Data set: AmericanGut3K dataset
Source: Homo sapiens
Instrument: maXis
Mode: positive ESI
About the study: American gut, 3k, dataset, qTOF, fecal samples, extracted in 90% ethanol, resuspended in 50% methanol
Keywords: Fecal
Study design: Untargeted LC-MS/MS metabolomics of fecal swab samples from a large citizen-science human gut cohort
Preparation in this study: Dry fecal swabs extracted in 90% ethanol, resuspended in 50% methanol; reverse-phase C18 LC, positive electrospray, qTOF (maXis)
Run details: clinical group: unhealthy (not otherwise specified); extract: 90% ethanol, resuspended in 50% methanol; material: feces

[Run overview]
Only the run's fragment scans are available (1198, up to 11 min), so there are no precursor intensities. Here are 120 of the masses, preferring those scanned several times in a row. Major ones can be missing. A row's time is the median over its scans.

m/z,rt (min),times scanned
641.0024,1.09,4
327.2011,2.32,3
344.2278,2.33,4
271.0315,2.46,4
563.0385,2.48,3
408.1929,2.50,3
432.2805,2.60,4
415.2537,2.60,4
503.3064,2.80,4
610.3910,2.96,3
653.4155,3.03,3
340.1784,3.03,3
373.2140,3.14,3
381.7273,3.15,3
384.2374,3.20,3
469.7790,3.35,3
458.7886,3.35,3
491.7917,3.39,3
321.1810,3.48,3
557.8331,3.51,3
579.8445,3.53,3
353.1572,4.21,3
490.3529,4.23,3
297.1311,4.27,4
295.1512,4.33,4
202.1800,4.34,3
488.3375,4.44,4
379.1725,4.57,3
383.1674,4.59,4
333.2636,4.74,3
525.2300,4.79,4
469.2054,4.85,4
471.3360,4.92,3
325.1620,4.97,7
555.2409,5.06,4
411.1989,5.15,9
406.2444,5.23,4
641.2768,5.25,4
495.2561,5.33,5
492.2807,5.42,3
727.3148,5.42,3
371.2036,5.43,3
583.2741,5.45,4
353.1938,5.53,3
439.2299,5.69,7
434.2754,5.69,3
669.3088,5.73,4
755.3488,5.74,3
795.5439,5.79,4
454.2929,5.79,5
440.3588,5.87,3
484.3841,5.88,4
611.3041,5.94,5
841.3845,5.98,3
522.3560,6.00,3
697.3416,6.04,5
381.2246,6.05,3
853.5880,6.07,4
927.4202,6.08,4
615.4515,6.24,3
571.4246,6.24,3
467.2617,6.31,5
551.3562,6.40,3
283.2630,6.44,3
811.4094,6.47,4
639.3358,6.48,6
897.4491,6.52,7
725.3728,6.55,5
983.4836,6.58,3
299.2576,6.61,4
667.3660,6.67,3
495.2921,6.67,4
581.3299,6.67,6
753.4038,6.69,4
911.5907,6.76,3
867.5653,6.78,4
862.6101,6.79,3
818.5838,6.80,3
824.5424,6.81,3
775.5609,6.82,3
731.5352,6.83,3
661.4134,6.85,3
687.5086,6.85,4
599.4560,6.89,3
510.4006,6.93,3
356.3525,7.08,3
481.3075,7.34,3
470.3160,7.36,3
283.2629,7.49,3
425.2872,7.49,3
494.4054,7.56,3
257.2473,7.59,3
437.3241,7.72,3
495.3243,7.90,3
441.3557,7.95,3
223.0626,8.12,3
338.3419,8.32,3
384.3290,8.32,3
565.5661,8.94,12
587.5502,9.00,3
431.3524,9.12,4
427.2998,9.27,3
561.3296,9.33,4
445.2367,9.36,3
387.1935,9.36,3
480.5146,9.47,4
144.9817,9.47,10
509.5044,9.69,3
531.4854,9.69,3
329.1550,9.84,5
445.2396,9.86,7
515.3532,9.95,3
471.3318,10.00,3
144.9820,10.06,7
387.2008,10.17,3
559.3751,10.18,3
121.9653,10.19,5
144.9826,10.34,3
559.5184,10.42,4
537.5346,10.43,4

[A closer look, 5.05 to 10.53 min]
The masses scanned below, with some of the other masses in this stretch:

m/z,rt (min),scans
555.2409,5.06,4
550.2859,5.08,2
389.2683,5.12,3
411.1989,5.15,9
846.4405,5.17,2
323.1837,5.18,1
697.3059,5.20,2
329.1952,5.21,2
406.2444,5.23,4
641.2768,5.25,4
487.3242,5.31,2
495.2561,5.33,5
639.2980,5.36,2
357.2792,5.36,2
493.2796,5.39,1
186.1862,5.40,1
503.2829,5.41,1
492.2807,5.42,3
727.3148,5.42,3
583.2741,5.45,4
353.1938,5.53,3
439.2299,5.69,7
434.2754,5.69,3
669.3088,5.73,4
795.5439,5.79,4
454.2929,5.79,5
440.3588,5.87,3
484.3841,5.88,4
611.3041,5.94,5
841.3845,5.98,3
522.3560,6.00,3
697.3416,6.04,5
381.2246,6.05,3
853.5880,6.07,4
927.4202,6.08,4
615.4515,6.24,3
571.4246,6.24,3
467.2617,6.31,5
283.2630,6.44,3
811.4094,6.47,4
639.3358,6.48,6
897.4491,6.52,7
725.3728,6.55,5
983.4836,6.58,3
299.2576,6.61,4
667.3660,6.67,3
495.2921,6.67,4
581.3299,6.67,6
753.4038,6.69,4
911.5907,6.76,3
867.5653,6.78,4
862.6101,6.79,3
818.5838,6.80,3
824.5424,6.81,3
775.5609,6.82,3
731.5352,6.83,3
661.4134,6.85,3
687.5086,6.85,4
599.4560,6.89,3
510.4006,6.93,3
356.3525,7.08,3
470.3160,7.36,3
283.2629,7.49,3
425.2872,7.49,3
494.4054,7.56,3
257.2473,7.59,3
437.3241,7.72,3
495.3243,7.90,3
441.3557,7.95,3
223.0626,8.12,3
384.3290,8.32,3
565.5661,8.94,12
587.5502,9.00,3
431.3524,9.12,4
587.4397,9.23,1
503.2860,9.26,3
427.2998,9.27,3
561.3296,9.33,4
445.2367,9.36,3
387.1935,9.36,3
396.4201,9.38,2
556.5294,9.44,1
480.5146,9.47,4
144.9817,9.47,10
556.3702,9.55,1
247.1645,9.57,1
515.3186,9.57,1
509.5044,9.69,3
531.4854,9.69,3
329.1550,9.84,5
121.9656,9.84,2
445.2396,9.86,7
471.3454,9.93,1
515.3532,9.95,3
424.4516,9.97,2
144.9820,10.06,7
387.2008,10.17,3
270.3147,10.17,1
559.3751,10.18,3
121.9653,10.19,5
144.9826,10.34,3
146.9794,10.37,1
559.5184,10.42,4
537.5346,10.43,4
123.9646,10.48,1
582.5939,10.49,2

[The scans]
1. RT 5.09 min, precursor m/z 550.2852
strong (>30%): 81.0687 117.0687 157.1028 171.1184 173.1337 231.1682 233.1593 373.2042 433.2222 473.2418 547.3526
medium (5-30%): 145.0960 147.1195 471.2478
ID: Ion formula probably C25H44NO12+. This scan alone may not settle the call.

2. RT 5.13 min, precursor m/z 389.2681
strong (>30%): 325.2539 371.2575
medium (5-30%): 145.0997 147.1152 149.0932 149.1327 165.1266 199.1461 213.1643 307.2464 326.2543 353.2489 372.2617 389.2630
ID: The ion is C24H37O4+. This scan alone may not settle the call.
Structure candidates for C24H36O4 [M+H]+, most likely first: 3,12-Diketocholanic acid, CC(CCC(=O)O)C1CCC2C3CCC4CC(=O)CCC4(C)C3CC(=O)C12C (0.18) | none of these (0.82)
Fragment ions: 149.1327 = C11H17+ | 165.1266 = C11H17O+ | 213.1643 = C16H21+ loss of C8H16O4 | 325.2539 = C23H33O+ loss of CH2O2 + H2O | 353.2489 = C24H33O2+ loss of 2 H2O | 371.2575 = C24H35O3+ loss of H2O

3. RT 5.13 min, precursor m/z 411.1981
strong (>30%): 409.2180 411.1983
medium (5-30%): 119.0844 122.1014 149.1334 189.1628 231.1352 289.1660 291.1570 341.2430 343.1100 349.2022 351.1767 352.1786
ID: The ion is C19H32NaO8+. This scan alone may not settle the call.

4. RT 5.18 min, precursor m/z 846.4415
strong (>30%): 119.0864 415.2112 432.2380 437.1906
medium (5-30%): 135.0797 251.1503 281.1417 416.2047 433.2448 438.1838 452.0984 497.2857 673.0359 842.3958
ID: Ion formula probably C48H64NO12+. Another ion of the same compound would help confirm this.
Fragment ions: 135.0797 = C9H11O+ | 251.1503 = C14H21NO3+• | 281.1417 = C18H19NO2+• | 415.2112 = C24H31O6+ | 416.2047 = C23H30NO6+ | 432.2380 = C24H34NO6+ | 437.1906 = C33H25O+ | 438.1838 = C32H24NO+ | 452.0984 = C23H18NO9+ | 497.2857 = C30H41O6+

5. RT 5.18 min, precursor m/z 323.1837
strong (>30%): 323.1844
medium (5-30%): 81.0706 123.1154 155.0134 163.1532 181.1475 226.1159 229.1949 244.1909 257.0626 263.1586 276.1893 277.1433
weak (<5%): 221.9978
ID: Ion formula probably C16H28NaO5+. This scan alone may not settle the call.

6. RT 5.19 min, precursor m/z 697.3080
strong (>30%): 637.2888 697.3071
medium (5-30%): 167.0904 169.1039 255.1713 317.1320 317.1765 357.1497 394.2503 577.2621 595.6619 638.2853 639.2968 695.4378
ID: Ion formula probably C32H50NaO15+. This scan alone may not settle the call.

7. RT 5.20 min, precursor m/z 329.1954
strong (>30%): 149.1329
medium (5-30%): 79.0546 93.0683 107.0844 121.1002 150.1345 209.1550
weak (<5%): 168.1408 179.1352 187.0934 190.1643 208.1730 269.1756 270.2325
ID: Likely formula C17H28O6 ([M+H]+, ion C17H29O6+). Likely class: Carboxylic acids and derivatives.
Fragment ions: 79.0546 = C6H7+ | 107.0844 = C8H11+ | 121.1002 = C9H13+ | 149.1329 = C11H17+ loss of C6H12O6 | 269.1756 = C15H25O4+ loss of C2H4O2

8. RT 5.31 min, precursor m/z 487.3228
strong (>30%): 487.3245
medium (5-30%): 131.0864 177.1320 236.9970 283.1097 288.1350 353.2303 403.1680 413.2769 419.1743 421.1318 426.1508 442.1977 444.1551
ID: No formula scored well. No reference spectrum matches.

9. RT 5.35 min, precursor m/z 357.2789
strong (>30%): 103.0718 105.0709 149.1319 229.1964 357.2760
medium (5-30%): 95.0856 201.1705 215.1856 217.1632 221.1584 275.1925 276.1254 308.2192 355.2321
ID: Ion formula probably C24H37O2+.

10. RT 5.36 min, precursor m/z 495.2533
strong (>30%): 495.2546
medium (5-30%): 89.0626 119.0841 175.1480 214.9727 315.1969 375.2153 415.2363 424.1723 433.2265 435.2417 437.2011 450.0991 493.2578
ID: Ion formula probably C24H40NaO9+. This scan alone may not settle the call.

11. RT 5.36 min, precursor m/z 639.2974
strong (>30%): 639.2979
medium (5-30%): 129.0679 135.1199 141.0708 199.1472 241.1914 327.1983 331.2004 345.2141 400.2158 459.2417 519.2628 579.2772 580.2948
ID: Ion formula probably C30H48NaO13+. This scan alone may not settle the call.

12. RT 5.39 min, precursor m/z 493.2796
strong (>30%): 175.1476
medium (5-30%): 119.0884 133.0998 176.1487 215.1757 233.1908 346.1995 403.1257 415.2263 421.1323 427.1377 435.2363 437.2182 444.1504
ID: Ion formula probably C27H41O8+.
Fragment ions: 175.1476 = C13H19+ | 233.1908 = C16H25O+ | 435.2363 = C24H35O7+ loss of C3H6O | 437.2182 = C23H33O8+ loss of C4H8

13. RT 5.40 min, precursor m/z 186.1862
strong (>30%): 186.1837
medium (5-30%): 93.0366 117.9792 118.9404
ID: The ion is C11H24NO+. This scan alone may not settle the call.

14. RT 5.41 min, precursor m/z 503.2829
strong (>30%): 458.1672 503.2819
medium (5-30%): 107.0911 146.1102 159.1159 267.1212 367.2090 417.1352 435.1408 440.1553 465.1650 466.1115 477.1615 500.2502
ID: Fragments with one fitting formula: 159.1159 C12H15+. No formula scored well. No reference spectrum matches.

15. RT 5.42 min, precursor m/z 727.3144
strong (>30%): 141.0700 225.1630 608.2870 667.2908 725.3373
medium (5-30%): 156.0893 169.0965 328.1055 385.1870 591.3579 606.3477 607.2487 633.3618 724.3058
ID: Ion formula probably C33H52NaO16+. Another ion of the same compound would help confirm this.

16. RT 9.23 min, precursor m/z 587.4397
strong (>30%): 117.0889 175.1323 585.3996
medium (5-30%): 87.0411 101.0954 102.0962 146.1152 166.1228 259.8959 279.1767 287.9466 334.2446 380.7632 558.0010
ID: Fragments with one fitting formula: 166.1228 C10H16NO+. No formula scored well. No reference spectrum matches.

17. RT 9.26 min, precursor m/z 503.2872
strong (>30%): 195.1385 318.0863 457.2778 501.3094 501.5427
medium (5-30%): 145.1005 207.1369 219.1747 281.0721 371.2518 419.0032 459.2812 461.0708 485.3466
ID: Fragments with one fitting formula: 145.1005 C11H13+. No formula scored well. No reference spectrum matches.

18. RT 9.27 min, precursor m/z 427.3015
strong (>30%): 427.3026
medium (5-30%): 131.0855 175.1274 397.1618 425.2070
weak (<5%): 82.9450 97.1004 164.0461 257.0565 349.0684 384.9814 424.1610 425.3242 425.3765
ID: Ion formula probably C22H44NaO6+. This scan alone may not settle the call.

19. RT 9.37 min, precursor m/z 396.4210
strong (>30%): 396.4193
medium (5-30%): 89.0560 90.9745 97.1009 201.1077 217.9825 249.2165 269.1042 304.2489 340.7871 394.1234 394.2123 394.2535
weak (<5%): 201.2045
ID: Ion formula probably C26H54NO+. This scan alone may not settle the call.

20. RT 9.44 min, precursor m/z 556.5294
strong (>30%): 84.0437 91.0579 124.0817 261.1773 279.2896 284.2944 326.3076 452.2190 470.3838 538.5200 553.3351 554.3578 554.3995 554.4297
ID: Ion formula probably C34H70NO4+. Much of the strong signal is not assigned to this ion.

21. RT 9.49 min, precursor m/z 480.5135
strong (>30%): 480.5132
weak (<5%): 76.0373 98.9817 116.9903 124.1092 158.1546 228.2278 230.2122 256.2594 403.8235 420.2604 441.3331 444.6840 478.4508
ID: Ion formula probably C32H66NO+.

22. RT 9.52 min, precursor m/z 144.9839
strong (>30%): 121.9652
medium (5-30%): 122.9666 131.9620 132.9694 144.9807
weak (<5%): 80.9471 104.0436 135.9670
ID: Ion formula probably C5H2N2NaS+. This scan alone may not settle the call. Much of the strong signal is not assigned to this ion.

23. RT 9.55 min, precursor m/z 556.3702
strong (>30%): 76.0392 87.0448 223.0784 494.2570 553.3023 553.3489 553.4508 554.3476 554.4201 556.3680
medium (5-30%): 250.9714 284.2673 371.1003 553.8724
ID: Fragments with one fitting formula: 87.0448 C4H7O2+, 76.0392 C2H6NO2+. No formula scored well. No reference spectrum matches.

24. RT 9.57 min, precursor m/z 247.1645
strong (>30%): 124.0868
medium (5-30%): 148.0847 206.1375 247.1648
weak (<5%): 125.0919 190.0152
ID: Ion formula probably C11H23N2O4+. This scan alone may not settle the call.

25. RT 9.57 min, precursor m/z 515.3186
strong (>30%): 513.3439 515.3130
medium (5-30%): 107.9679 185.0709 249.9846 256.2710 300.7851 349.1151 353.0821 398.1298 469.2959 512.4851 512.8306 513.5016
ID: Ion formula probably C27H47O9+. This scan alone may not settle the call.

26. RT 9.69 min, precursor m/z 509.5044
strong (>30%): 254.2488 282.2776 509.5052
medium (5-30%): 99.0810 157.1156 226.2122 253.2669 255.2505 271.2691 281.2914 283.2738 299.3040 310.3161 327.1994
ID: Ion formula probably C32H65N2O2+. This scan alone may not settle the call.
Structure candidates for C32H64N2O2 [M+H]+, most likely first: N-[2-(tetradecanoylamino)ethyl]hexadecanamide, CCCCCCCCCCCCCCCC(=O)NCCNC(=O)CCCCCCCCCCCCC (0.09) | N-[4-(tetradecanoylamino)butyl]tetradecanamide, CCCCCCCCCCCCCC(=O)NCCCCNC(=O)CCCCCCCCCCCCC (0.03) | none of these (0.88)
Fragment ions: 99.0810 = C6H11O+ | 254.2488 = C16H32NO+ | 282.2776 = C18H36NO+ | 283.2738 = C17H35N2O+ | 299.3040 = C18H39N2O+ | 509.5052 = C32H65N2O2+ (precursor)

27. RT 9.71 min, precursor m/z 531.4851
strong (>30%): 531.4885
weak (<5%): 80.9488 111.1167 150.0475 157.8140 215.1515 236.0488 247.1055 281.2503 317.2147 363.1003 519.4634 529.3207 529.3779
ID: Ion formula probably C32H64N2NaO2+. Another ion of the same compound would help confirm this.

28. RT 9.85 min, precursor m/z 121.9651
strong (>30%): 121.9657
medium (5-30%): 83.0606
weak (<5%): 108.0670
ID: Likely inorganic or metal-containing ion. This scan alone may not settle the call.

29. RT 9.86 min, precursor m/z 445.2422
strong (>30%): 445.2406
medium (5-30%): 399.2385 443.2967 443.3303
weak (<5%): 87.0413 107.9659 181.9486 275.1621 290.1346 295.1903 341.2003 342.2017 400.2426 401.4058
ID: No formula scored well. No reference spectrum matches.

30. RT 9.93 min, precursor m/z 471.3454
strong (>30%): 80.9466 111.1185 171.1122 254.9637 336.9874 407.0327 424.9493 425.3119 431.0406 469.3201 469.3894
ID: Ion formula probably C30H47O4+. This scan alone may not settle the call.

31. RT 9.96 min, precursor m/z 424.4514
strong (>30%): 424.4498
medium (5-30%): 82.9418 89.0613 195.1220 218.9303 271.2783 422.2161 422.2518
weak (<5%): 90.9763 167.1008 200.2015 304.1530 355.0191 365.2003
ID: Ion formula probably C28H58NO+. This scan alone may not settle the call.

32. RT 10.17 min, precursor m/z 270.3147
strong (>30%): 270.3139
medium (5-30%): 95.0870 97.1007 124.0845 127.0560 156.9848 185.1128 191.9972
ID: The ion is C18H40N+.

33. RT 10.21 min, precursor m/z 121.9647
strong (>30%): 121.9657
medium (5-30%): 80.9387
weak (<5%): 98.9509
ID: Likely inorganic or metal-containing ion. This scan alone may not settle the call.

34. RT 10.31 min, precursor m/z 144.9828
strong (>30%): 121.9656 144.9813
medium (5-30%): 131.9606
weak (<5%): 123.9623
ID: Likely inorganic or metal-containing ion.

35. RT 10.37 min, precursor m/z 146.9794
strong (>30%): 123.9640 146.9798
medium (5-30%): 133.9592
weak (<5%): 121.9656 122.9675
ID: Likely inorganic or metal-containing ion.

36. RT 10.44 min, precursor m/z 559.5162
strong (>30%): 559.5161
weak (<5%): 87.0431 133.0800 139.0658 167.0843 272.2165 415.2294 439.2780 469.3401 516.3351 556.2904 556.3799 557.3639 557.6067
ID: Ion formula probably C34H68N2NaO2+. Another ion of the same compound would help confirm this.

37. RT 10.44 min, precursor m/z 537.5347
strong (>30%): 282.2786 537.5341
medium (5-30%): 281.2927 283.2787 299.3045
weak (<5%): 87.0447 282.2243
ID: Tentatively N-[2-(hexadecanoylamino)ethyl]hexadecanamide, CCCCCCCCCCCCCCCC(=O)NCCNC(=O)CCCCCCCCCCCCCCC or a related isomer (C34H68N2O2, [M+H]+). Likely class: Fatty Acyls.
Fragment ions: 281.2927 = C18H37N2+ | 282.2786 = C18H36NO+ | 299.3045 = C18H39N2O+ | 537.5341 = C34H69N2O2+ (precursor)

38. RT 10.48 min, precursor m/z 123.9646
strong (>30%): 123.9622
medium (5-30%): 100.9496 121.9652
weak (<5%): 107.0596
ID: Likely inorganic or metal-containing ion. This scan alone may not settle the call.

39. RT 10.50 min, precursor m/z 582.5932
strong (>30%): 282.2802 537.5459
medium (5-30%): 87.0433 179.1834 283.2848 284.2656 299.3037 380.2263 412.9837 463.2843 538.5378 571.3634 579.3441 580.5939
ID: Tentatively N-[2-(hexadecanoylamino)ethyl]octadecanamide, CCCCCCCCCCCCCCCCCC(=O)NCCNC(=O)CCCCCCCCCCCCCCC or a related isomer (C36H72N2O2, [M+NH4]+). This scan alone may not settle the call.
Fragment ions: 87.0433 = C4H7O2+ | 282.2802 = C18H36NO+ | 299.3037 = C18H39N2O+

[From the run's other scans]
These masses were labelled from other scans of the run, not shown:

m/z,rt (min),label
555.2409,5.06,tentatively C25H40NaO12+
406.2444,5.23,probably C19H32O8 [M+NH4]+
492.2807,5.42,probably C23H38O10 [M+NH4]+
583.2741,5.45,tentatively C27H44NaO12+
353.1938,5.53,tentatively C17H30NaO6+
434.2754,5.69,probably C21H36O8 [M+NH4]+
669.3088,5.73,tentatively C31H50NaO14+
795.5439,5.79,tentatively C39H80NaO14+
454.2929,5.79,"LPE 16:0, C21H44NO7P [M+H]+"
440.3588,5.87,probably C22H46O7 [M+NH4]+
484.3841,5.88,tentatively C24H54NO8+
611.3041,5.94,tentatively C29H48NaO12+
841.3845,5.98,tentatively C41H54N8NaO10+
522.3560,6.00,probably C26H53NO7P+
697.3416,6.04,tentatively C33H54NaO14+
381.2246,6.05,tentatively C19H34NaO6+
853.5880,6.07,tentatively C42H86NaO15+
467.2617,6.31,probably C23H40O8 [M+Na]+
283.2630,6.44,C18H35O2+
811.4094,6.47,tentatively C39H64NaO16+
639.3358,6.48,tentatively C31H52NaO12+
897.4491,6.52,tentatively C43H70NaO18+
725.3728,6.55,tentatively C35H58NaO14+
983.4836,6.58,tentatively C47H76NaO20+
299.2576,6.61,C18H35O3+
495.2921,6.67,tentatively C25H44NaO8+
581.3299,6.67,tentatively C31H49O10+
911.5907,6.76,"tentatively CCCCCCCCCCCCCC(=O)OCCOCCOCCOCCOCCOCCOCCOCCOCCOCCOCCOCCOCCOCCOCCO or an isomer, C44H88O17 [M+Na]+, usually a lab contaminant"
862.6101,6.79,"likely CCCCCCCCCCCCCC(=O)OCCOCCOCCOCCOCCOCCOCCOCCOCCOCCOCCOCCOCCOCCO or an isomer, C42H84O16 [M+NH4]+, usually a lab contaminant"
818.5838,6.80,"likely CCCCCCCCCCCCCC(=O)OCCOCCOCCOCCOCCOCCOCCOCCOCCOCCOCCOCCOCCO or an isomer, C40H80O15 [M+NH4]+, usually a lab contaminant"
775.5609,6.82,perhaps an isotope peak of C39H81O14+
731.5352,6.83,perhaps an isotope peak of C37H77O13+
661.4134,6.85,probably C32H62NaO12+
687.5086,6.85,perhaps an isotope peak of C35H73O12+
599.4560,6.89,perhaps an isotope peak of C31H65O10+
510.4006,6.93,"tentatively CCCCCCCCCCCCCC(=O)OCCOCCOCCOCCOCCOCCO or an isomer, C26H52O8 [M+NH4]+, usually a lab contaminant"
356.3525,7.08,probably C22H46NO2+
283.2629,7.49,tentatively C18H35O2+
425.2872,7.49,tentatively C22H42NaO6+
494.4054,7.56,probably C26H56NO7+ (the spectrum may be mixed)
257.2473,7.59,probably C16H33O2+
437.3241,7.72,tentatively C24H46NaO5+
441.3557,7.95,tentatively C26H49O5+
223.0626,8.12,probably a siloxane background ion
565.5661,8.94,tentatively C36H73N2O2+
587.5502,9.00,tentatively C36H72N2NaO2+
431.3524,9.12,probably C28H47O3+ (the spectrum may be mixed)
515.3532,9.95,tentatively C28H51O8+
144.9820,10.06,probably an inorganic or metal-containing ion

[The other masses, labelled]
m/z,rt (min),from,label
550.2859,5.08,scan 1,tentatively C25H44NO12+
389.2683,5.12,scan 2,probably C24H37O4+
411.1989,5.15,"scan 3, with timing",probably [M+Na]+ of the molecule that gives 406.2444 (C19H32O8)
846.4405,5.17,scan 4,tentatively C48H64NO12+
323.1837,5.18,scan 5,tentatively C16H28NaO5+
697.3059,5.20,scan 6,tentatively C32H50NaO15+
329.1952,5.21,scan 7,probably C17H28O6 [M+H]+
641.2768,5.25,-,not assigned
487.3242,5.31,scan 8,not assigned
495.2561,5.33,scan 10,tentatively C24H40NaO9+
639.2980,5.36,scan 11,tentatively C30H48NaO13+
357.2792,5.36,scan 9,tentatively C24H37O2+
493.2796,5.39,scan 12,tentatively C27H41O8+
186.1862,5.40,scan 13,probably C11H24NO+
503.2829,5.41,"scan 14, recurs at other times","not assigned (perhaps background, or a peak's tail)"
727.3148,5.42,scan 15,tentatively C33H52NaO16+
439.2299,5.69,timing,probably [M+Na]+ of the molecule that gives 434.2754 (C21H36O8)
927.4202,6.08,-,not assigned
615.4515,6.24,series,"probably a PEG-type polymer or detergent, in a series 44.026 Da apart in neutral mass"
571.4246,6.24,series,"probably a PEG-type polymer or detergent, in a series 44.026 Da apart in neutral mass"
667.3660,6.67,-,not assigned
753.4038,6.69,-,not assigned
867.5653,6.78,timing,"probably [M+Na]+ of the molecule that gives 862.6101 (C42H84O16), usually a lab contaminant"
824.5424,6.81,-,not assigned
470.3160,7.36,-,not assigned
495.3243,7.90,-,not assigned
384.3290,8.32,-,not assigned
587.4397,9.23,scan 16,not assigned
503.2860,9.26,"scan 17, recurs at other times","not assigned (perhaps background, or a peak's tail)"
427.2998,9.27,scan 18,tentatively C22H44NaO6+
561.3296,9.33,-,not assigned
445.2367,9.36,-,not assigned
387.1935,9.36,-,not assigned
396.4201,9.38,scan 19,tentatively C26H54NO+
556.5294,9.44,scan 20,tentatively C34H70NO4+ (the spectrum may be mixed)
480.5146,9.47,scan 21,tentatively C32H66NO+
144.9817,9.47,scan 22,tentatively C5H2N2NaS+ (the spectrum may be mixed)
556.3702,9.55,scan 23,not assigned
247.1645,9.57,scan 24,tentatively C11H23N2O4+
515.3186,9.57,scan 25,tentatively C27H47O9+
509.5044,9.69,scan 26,tentatively C32H65N2O2+
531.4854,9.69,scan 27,tentatively C32H64N2NaO2+
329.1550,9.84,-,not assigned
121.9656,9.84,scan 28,probably an inorganic or metal-containing ion
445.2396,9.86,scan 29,not assigned
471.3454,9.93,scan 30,tentatively C30H47O4+
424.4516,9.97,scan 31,tentatively C28H58NO+
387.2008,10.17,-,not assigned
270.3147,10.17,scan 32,probably C18H40N+
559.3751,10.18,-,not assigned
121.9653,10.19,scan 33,probably an inorganic or metal-containing ion
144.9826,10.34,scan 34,probably an inorganic or metal-containing ion
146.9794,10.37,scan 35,probably an inorganic or metal-containing ion
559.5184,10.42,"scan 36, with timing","probably [M+Na]+ of the molecule that gives 537.5346 (tentatively N-[2-(hexadecanoylamino)ethyl]hexadecanamide or an isomer), usually a lab contaminant"
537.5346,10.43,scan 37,"tentatively N-[2-(hexadecanoylamino)ethyl]hexadecanamide or an isomer, C34H68N2O2 [M+H]+, usually a lab contaminant"
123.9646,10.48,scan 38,probably an inorganic or metal-containing ion
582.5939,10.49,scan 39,"tentatively N-[2-(hexadecanoylamino)ethyl]octadecanamide or an isomer, C36H72N2O2 [M+NH4]+, usually a lab contaminant"

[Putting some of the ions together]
- At 5.23 min, 2 masses probably come from one molecule, C19H32O8: 406.2444 [M+NH4]+ and 411.1989 [M+Na]+.
- At 5.69 min, 2 masses probably come from one molecule, C21H36O8: 434.2754 [M+NH4]+ and 439.2299 [M+Na]+.
- At 6.79 min, 2 masses probably come from one molecule, likely CCCCCCCCCCCCCC(=O)OCCOCCOCCOCCOCCOCCOCCOCCOCCOCCOCCOCCOCCOCCO or an isomer (C42H84O16), usually a lab contaminant: 862.6101 [M+NH4]+ and 867.5653 [M+Na]+.
- At 10.43 min, 2 masses probably come from one molecule, tentatively N-[2-(hexadecanoylamino)ethyl]hexadecanamide or an isomer (C34H68N2O2), usually a lab contaminant: 537.5346 [M+H]+ and 559.5184 [M+Na]+.